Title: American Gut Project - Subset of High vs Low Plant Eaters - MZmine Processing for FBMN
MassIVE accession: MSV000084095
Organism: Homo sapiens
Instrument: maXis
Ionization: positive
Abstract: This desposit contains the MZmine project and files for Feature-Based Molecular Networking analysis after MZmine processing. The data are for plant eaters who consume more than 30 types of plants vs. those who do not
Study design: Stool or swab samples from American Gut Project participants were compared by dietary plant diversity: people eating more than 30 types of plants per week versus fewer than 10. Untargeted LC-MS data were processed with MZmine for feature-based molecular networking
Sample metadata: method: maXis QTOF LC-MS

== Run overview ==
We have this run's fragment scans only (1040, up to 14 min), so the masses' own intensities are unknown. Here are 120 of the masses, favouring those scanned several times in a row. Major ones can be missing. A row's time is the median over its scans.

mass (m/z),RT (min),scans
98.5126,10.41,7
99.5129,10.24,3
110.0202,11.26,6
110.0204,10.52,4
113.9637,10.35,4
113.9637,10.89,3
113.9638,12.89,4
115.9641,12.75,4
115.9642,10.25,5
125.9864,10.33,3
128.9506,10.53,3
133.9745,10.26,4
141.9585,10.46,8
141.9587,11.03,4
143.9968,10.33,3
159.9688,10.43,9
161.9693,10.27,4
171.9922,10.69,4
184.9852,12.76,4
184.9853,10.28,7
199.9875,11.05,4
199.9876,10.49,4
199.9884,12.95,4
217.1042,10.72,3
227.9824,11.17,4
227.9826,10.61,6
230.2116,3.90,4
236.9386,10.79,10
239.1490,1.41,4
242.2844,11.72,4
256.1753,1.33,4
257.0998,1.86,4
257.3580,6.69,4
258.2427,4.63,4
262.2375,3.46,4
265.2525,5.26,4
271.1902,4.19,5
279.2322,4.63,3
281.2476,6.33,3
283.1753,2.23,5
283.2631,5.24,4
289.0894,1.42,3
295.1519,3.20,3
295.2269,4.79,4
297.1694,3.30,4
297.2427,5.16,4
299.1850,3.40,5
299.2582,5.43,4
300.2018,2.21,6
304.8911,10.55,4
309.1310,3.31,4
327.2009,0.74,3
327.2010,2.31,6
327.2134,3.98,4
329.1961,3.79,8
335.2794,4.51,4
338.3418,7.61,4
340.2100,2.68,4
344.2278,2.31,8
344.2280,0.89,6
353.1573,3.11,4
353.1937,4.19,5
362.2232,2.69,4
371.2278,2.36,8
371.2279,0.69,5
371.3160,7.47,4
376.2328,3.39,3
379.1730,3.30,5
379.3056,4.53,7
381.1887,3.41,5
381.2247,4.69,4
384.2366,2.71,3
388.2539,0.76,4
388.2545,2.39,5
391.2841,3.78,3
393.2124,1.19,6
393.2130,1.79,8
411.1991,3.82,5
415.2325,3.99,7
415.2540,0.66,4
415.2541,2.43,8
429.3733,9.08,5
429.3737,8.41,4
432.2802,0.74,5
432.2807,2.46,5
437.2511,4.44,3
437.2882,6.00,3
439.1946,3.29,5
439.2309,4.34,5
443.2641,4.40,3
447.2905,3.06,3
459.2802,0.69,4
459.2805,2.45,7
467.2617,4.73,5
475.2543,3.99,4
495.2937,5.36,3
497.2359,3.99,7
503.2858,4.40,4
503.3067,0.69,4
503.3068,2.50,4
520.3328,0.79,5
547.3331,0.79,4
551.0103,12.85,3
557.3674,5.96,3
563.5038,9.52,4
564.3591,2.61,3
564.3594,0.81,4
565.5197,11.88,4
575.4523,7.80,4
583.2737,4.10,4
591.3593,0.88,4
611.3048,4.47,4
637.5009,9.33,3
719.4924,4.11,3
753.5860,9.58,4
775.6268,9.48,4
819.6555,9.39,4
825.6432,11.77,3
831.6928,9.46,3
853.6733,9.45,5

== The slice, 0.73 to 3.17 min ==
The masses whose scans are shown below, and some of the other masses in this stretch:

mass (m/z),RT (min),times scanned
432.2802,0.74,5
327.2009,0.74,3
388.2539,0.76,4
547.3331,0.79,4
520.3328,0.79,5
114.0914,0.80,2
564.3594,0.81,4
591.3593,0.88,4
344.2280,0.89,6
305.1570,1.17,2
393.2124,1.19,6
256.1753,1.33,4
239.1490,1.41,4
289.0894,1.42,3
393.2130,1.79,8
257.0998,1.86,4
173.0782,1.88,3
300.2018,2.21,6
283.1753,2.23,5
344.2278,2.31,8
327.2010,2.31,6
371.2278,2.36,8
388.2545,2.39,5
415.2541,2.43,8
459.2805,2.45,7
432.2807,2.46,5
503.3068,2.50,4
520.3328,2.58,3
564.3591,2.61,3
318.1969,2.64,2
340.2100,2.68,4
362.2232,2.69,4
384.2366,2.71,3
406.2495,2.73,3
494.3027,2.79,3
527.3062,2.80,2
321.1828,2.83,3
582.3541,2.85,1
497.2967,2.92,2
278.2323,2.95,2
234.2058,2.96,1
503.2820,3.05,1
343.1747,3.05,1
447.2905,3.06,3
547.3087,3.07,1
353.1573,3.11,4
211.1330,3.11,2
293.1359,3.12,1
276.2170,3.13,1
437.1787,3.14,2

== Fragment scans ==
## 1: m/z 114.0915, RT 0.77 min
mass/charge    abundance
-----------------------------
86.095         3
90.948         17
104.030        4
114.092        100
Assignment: The ion is C6H12NO+.

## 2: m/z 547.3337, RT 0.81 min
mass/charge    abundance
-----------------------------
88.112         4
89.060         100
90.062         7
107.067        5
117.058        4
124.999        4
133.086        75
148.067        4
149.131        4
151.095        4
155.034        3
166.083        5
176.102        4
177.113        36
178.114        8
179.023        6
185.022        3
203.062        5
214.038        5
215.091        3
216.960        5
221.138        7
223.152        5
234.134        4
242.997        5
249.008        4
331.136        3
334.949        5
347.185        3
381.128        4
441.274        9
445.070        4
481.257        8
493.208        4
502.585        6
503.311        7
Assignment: [M+H]+ of C24H50O13, probably dodecaethylene glycol, OCCOCCOCCOCCOCCOCCOCCOCCOCCOCCOCCOCCO. Likely class: Organooxygen compounds.
Peaks:
- 221.138 = C10H21O5+ (*CCOCCOCCOCCOCCO)
- 177.113 = C8H17O4+ (*CCOCCOCCOCCO)
- 133.086 = C6H13O3+ (*CCOCCOCCO)
- 89.060 = C4H9O2+ (*CCOCCO)
Candidates for C24H50O13 [M+H]+, with the chance of each:
- dodecaethylene glycol, OCCOCCOCCOCCOCCOCCOCCOCCOCCOCCOCCOCCO (0.79)
- OCCOCCOCCOCCOCCOCCCCOCCOCCOCCOCCOCCOO (0.04)
- something else (0.17)

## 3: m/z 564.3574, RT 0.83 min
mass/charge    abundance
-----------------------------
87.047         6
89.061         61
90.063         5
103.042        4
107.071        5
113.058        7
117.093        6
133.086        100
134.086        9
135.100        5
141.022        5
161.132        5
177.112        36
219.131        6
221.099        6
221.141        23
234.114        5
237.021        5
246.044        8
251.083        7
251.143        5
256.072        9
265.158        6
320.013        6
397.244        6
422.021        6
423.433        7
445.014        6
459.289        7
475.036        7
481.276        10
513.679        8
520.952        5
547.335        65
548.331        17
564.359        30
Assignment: Comes out with scan 2, and the two masses fit one molecule, C24H50O13, as [M+H]+ there and [M+NH4]+ here. That would make the ion C24H54NO13+.
Peaks:
- 564.359 = C24H54NO13+ precursor
- 547.335 = C24H51O13+ loss of NH3
- 265.158 = C19H21O+
- 251.143 = C18H19O+
- 234.114 = C13H16NO3+
- 221.141 = C13H19NO2+•
- 177.112 = C8H17O4+
- 161.132 = C12H17+
- 133.086 = C6H13O3+

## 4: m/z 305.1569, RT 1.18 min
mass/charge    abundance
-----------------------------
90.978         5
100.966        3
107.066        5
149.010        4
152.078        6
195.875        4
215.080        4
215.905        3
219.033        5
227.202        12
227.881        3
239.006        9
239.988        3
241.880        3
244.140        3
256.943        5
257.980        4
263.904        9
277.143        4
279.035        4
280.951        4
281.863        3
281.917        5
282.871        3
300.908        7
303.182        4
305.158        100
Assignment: Tentative composition C12H26NaO7+. This ion alone may not settle the call.

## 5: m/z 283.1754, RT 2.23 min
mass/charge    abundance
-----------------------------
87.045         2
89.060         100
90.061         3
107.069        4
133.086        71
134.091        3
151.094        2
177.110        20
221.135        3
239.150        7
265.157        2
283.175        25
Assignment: [M+H]+, C12H26O7, OCCOCCOCCOCCOCCOCCO, Hexaethylene glycol [level 2]. Class: Organic oxygen compounds > Organooxygen compounds.
Peaks:
- 283.175 = C12H27O7+ precursor
- 133.086 = C6H13O3+ (*CCOCCOCCO)
- 89.060 = C4H9O2+ (*CCOCCO)
- 87.045 = C4H7O2+

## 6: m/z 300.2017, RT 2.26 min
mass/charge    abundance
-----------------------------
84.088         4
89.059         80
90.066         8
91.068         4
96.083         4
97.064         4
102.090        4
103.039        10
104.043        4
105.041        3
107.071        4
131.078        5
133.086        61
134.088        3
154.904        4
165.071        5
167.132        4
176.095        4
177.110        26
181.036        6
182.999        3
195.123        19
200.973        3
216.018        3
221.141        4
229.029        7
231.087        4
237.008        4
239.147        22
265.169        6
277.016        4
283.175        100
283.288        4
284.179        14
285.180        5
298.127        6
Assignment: Appears at about the same time as scan 5, and the two masses fit one molecule, C12H26O7, as [M+H]+ there and [M+NH4]+ here. [M+NH4]+ of C12H26O7; best candidate, uncertain: Hexaethylene glycol, OCCOCCOCCOCCOCCOCCO. This scan alone may not settle the call.
Peaks:
- 283.175 = C12H27O7+ loss of NH3
- 195.123 = C8H19O5+ loss of C4H11NO2
- 133.086 = C6H13O3+
- 103.039 = C4H7O3+
- 89.059 = C4H9O2+
Candidates for C12H26O7 [M+NH4]+, with the chance of each:
- Hexaethylene glycol, OCCOCCOCCOCCOCCOCCO (0.54)
- something else (0.46)

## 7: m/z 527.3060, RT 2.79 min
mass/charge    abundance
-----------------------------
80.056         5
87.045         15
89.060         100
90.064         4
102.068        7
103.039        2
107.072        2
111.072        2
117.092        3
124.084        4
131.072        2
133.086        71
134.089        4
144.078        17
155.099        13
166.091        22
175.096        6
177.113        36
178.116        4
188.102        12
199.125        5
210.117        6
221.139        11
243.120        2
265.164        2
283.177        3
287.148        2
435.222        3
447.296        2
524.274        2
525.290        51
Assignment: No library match. No confident formula. Fragments with one fitting formula: 133.086 C6H13O3+, 89.060 C4H9O2+, 87.045 C4H7O2+. Often a marker: 133.086 (polyethylene glycol unit), 89.060 (polyethylene glycol unit); isomers are possible.

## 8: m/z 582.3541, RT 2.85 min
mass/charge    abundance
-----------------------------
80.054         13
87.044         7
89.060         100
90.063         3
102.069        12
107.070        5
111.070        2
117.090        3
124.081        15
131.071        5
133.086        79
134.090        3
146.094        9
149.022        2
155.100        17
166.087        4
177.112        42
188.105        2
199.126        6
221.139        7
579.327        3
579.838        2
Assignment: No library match. No confident formula. Fragments with one fitting formula: 133.086 C6H13O3+, 89.060 C4H9O2+, 87.044 C4H7O2+. Often a marker: 133.086 (polyethylene glycol unit), 89.060 (polyethylene glycol unit); isomers are possible.

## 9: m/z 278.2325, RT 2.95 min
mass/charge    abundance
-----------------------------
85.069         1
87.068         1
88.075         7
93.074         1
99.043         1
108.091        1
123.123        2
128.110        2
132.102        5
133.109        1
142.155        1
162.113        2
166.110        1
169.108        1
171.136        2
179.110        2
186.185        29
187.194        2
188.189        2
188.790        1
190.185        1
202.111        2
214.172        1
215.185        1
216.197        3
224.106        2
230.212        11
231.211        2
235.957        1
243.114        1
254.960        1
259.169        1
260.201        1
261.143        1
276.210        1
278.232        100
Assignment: Likely formula C14H31NO4 ([M+H]+, ion C14H32NO4+). Likely class: Organonitrogen compounds. This scan alone may not settle the call.
Peaks:
- 278.232 = C14H32NO4+ precursor
- 230.212 = C13H28NO2+ loss of CH4O2
- 186.185 = C11H24NO+ loss of C3H8O3
- 162.113 = C7H16NO3+ loss of C7H16O
- 132.102 = C6H14NO2+ loss of C8H18O2
Candidates for C14H31NO4 [M+H]+, with the chance of each:
- CCCCCCCC[N+]([O-])(CCO)CCOCCO (in silico) (0.17)
- 3-[2,3-dihydroxypropyl(octyl)amino]propane-1,2-diol, CCCCCCCCN(CC(O)CO)CC(O)CO (0.03)
- something else (0.80)

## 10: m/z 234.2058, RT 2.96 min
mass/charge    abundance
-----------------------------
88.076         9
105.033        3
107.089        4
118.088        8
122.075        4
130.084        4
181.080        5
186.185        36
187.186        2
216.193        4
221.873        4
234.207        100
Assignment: Tentative composition C12H28NO3+. This scan alone may not settle the call.
Peaks:
- 234.207 = C12H28NO3+ precursor
- 186.185 = C11H24NO+ loss of CH4O2
- 88.076 = C4H10NO+ loss of C8H18O2
Candidates for C12H27NO3 [M+H]+, with the chance of each:
- N,N-bis(2-hydroxyethyl)octan-1-amine oxide, CCCCCCCC[N+]([O-])(CCO)CCO (0.18)
- something else (0.82)

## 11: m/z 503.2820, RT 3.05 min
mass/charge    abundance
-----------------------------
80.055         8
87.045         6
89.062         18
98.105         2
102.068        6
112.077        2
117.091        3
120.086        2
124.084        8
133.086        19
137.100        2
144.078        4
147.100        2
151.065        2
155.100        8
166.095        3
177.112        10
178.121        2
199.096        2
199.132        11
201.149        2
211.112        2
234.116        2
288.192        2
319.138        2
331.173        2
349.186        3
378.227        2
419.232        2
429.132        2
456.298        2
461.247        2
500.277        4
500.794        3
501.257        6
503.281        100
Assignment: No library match. No confident formula. Fragments with one fitting formula: 133.086 C6H13O3+, 117.091 C6H13O2+. Often a marker: 133.086 (polyethylene glycol unit); isomers are possible.

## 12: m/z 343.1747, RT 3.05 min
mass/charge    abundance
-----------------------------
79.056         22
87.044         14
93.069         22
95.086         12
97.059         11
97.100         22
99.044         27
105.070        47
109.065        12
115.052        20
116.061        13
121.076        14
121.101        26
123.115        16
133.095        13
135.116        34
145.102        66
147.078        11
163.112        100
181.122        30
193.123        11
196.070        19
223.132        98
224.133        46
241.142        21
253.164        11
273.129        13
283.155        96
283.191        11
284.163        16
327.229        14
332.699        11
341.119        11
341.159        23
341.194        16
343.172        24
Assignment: Tentative composition C17H27O7+.
Peaks:
- 343.172 = C17H27O7+ precursor
- 284.163 = C15H24O5+•
- 283.155 = C15H23O5+ loss of C2H4O2
- 223.132 = C13H19O3+ loss of C4H8O4
- 193.123 = C12H17O2+ loss of C5H10O5
- 181.122 = C11H17O2+ loss of C6H10O5
- 163.112 = C11H15O+ loss of C6H12O6
- 145.102 = C11H13+ loss of C6H14O7
- 135.116 = C10H15+
- 121.101 = C9H13+
- 116.061 = C9H8+•
- 109.065 = C7H9O+
- 105.070 = C8H9+
- 99.044 = C5H7O2+
- 97.100 = C7H13+
- 95.086 = C7H11+
- 87.044 = C4H7O2+

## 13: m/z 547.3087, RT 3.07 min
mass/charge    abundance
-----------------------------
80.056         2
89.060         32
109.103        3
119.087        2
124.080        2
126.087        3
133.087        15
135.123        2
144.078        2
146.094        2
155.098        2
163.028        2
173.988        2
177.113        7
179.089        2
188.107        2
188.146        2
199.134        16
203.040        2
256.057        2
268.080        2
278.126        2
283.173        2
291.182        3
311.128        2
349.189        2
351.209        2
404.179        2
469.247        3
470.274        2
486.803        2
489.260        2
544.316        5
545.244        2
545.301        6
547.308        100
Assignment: Tentative composition C31H47O6S+.
Peaks:
- 311.128 = C19H19O4+
- 283.173 = C16H27O2S+
- 199.134 = C11H19O3+
- 179.089 = C11H15S+

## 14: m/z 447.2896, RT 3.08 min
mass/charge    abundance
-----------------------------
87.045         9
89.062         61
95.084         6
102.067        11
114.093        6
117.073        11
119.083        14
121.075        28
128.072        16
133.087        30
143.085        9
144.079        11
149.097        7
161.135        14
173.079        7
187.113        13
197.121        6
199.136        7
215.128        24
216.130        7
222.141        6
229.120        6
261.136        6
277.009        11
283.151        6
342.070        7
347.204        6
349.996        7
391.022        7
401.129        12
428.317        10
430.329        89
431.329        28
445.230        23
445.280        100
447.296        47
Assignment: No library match. No confident formula. Fragments with one fitting formula: 149.097 C10H13O+, 143.085 C11H11+.

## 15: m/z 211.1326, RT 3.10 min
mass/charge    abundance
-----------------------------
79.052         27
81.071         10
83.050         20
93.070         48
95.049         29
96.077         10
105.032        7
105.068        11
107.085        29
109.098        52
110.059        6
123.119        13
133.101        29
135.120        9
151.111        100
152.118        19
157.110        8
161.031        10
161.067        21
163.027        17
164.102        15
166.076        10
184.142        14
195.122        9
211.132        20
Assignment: The ion is C12H19O3+. This scan alone may not settle the call.
Peaks:
- 211.132 = C12H19O3+ precursor
- 151.111 = C10H15O+ loss of C2H4O2
- 133.101 = C10H13+ loss of C2H6O3
- 107.085 = C8H11+ loss of C4H8O3
- 95.049 = C6H7O+ loss of C6H12O2
- 93.070 = C7H9+ loss of C5H10O3
Candidates for C12H18O3 [M+H]+, with the chance of each:
- Jasmonic acid, CCC=CCC1C(=O)CCC1CC(=O)O (0.19)
- CC1CC2=C(C1)C(CC(=O)O)OC(C)C2 (0.03)
- something else (0.78)

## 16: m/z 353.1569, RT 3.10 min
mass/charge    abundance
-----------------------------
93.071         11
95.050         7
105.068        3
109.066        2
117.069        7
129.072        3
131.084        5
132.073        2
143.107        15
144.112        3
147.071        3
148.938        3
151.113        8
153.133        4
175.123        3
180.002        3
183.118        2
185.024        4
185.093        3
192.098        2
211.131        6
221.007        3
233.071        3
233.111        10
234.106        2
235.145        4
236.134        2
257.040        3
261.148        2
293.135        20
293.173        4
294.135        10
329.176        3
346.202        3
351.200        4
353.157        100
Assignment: Tentative composition C16H26NaO7+.

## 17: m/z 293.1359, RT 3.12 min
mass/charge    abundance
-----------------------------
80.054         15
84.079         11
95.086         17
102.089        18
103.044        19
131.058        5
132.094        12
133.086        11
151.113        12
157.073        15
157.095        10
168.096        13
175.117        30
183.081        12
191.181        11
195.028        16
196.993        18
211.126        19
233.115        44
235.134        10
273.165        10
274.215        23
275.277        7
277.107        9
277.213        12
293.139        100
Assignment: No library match. No confident formula. Neutral losses: C2H4O2 to 233.115. Fragments with one fitting formula: 133.086 C6H13O3+, 95.086 C7H11+. Often a marker: 133.086 (polyethylene glycol unit); isomers are possible.

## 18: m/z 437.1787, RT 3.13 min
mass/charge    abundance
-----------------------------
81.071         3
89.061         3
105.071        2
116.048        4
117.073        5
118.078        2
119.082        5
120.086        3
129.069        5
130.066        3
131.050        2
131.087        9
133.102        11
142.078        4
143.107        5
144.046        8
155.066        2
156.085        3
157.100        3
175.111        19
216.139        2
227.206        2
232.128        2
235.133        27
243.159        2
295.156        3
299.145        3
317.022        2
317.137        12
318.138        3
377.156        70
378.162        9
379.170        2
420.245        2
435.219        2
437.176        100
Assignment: Tentative composition C20H30NaO9+. This scan alone may not settle the call.
Peaks:
- 437.176 = C20H30NaO9+ precursor
- 377.156 = C18H26NaO7+ loss of C2H4O2
- 235.133 = C14H19O3+
- 175.111 = C12H15O+
- 143.107 = C8H15O2+

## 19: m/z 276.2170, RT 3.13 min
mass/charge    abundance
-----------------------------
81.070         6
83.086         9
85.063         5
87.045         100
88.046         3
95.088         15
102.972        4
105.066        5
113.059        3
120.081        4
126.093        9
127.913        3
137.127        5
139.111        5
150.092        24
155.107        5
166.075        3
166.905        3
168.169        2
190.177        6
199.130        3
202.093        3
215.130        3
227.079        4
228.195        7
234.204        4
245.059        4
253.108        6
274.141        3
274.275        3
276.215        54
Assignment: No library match. Formula candidates: C14H30NO4+ 0.25. Fragments with one fitting formula: 87.045 C4H7O2+, 83.086 C6H11+.

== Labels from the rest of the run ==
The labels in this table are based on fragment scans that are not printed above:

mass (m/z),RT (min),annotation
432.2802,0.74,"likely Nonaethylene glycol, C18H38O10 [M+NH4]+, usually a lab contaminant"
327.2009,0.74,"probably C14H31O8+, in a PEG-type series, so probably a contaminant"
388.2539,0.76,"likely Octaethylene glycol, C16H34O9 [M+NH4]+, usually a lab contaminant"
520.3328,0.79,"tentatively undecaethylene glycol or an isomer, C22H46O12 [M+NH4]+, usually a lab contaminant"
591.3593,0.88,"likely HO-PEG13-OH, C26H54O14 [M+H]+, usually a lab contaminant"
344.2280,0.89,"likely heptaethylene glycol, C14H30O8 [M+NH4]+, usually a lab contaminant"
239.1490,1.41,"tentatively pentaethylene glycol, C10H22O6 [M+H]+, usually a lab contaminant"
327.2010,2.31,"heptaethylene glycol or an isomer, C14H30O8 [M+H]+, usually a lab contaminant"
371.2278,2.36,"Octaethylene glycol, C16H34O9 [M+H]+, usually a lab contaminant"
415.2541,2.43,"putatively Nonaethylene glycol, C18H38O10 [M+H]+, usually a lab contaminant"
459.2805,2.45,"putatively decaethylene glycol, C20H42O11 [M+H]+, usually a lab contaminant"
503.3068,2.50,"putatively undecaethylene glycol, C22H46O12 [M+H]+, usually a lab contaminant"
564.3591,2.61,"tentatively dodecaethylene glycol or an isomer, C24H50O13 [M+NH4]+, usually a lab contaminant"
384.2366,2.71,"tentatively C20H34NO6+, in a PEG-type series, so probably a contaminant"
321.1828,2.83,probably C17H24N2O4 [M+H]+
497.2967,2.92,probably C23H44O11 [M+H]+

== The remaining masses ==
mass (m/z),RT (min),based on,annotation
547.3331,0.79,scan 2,"likely dodecaethylene glycol, C24H50O13 [M+H]+, usually a lab contaminant"
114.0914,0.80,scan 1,probably C6H12NO+
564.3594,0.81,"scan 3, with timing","probably [M+NH4]+ of the molecule that gives 547.3331 (likely dodecaethylene glycol), usually a lab contaminant"
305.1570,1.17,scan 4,tentatively C12H26NaO7+
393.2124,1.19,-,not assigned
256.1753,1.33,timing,"probably [M+NH4]+ of the molecule that gives 239.1490 (tentatively pentaethylene glycol), usually a lab contaminant"
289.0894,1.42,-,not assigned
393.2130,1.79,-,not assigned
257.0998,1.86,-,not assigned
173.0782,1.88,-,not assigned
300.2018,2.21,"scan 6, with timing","probably [M+NH4]+ of the molecule that gives 283.1753 (putatively Hexaethylene glycol), usually a lab contaminant"
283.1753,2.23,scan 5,"putatively Hexaethylene glycol, C12H26O7 [M+H]+, usually a lab contaminant"
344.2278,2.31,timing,"probably [M+NH4]+ of the molecule that gives 327.2010 (heptaethylene glycol or an isomer), usually a lab contaminant"
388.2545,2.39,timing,"probably [M+NH4]+ of the molecule that gives 371.2278 (Octaethylene glycol), usually a lab contaminant"
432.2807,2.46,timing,"probably [M+NH4]+ of the molecule that gives 415.2541 (putatively Nonaethylene glycol), usually a lab contaminant"
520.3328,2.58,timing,"probably [M+NH4]+ of the molecule that gives 503.3068 (putatively undecaethylene glycol), usually a lab contaminant"
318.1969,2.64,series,"likely a PEG-type polymer or detergent, one of a series with steps of C2H4O"
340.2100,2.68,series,"likely a PEG-type polymer or detergent, one of a series with steps of C2H4O"
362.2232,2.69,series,"likely a PEG-type polymer or detergent, one of a series with steps of C2H4O"
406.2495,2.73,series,"likely a PEG-type polymer or detergent, one of a series with steps of C2H4O"
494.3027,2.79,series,"likely a PEG-type polymer or detergent, one of a series with steps of C2H4O"
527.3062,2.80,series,"likely a PEG-type polymer or detergent, one of a series with steps of C2H4O"
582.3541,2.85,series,"likely a PEG-type polymer or detergent, one of a series with steps of C2H4O"
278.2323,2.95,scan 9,probably C14H31NO4 [M+H]+
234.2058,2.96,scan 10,tentatively C12H28NO3+
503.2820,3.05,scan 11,not assigned
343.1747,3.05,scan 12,tentatively C17H27O7+
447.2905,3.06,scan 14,not assigned
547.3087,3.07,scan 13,tentatively C31H47O6S+
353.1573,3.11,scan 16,tentatively C16H26NaO7+
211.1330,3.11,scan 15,probably C12H19O3+
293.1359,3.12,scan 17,not assigned
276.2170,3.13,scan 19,not assigned
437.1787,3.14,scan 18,tentatively C20H30NaO9+

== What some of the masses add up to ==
- At 0.79 min, 2 masses probably come from one molecule, likely dodecaethylene glycol (C24H50O13), usually a lab contaminant: 547.3331 [M+H]+ and 564.3594 [M+NH4]+.
- At 1.41 min, 2 masses probably come from one molecule, tentatively pentaethylene glycol (C10H22O6), usually a lab contaminant: 239.1490 [M+H]+ and 256.1753 [M+NH4]+.
- At 2.23 min, 2 masses probably come from one molecule, putatively Hexaethylene glycol (C12H26O7), usually a lab contaminant: 283.1753 [M+H]+ and 300.2018 [M+NH4]+.
- At 2.31 min, 2 masses probably come from one molecule, heptaethylene glycol or an isomer (C14H30O8), usually a lab contaminant: 327.2010 [M+H]+ and 344.2278 [M+NH4]+.
- At 2.36 min, 2 masses probably come from one molecule, Octaethylene glycol (C16H34O9), usually a lab contaminant: 371.2278 [M+H]+ and 388.2545 [M+NH4]+.
- At 2.43 min, 2 masses probably come from one molecule, putatively Nonaethylene glycol (C18H38O10), usually a lab contaminant: 415.2541 [M+H]+ and 432.2807 [M+NH4]+.
- At 2.50 min, 2 masses probably come from one molecule, putatively undecaethylene glycol (C22H46O12), usually a lab contaminant: 503.3068 [M+H]+ and 520.3328 [M+NH4]+.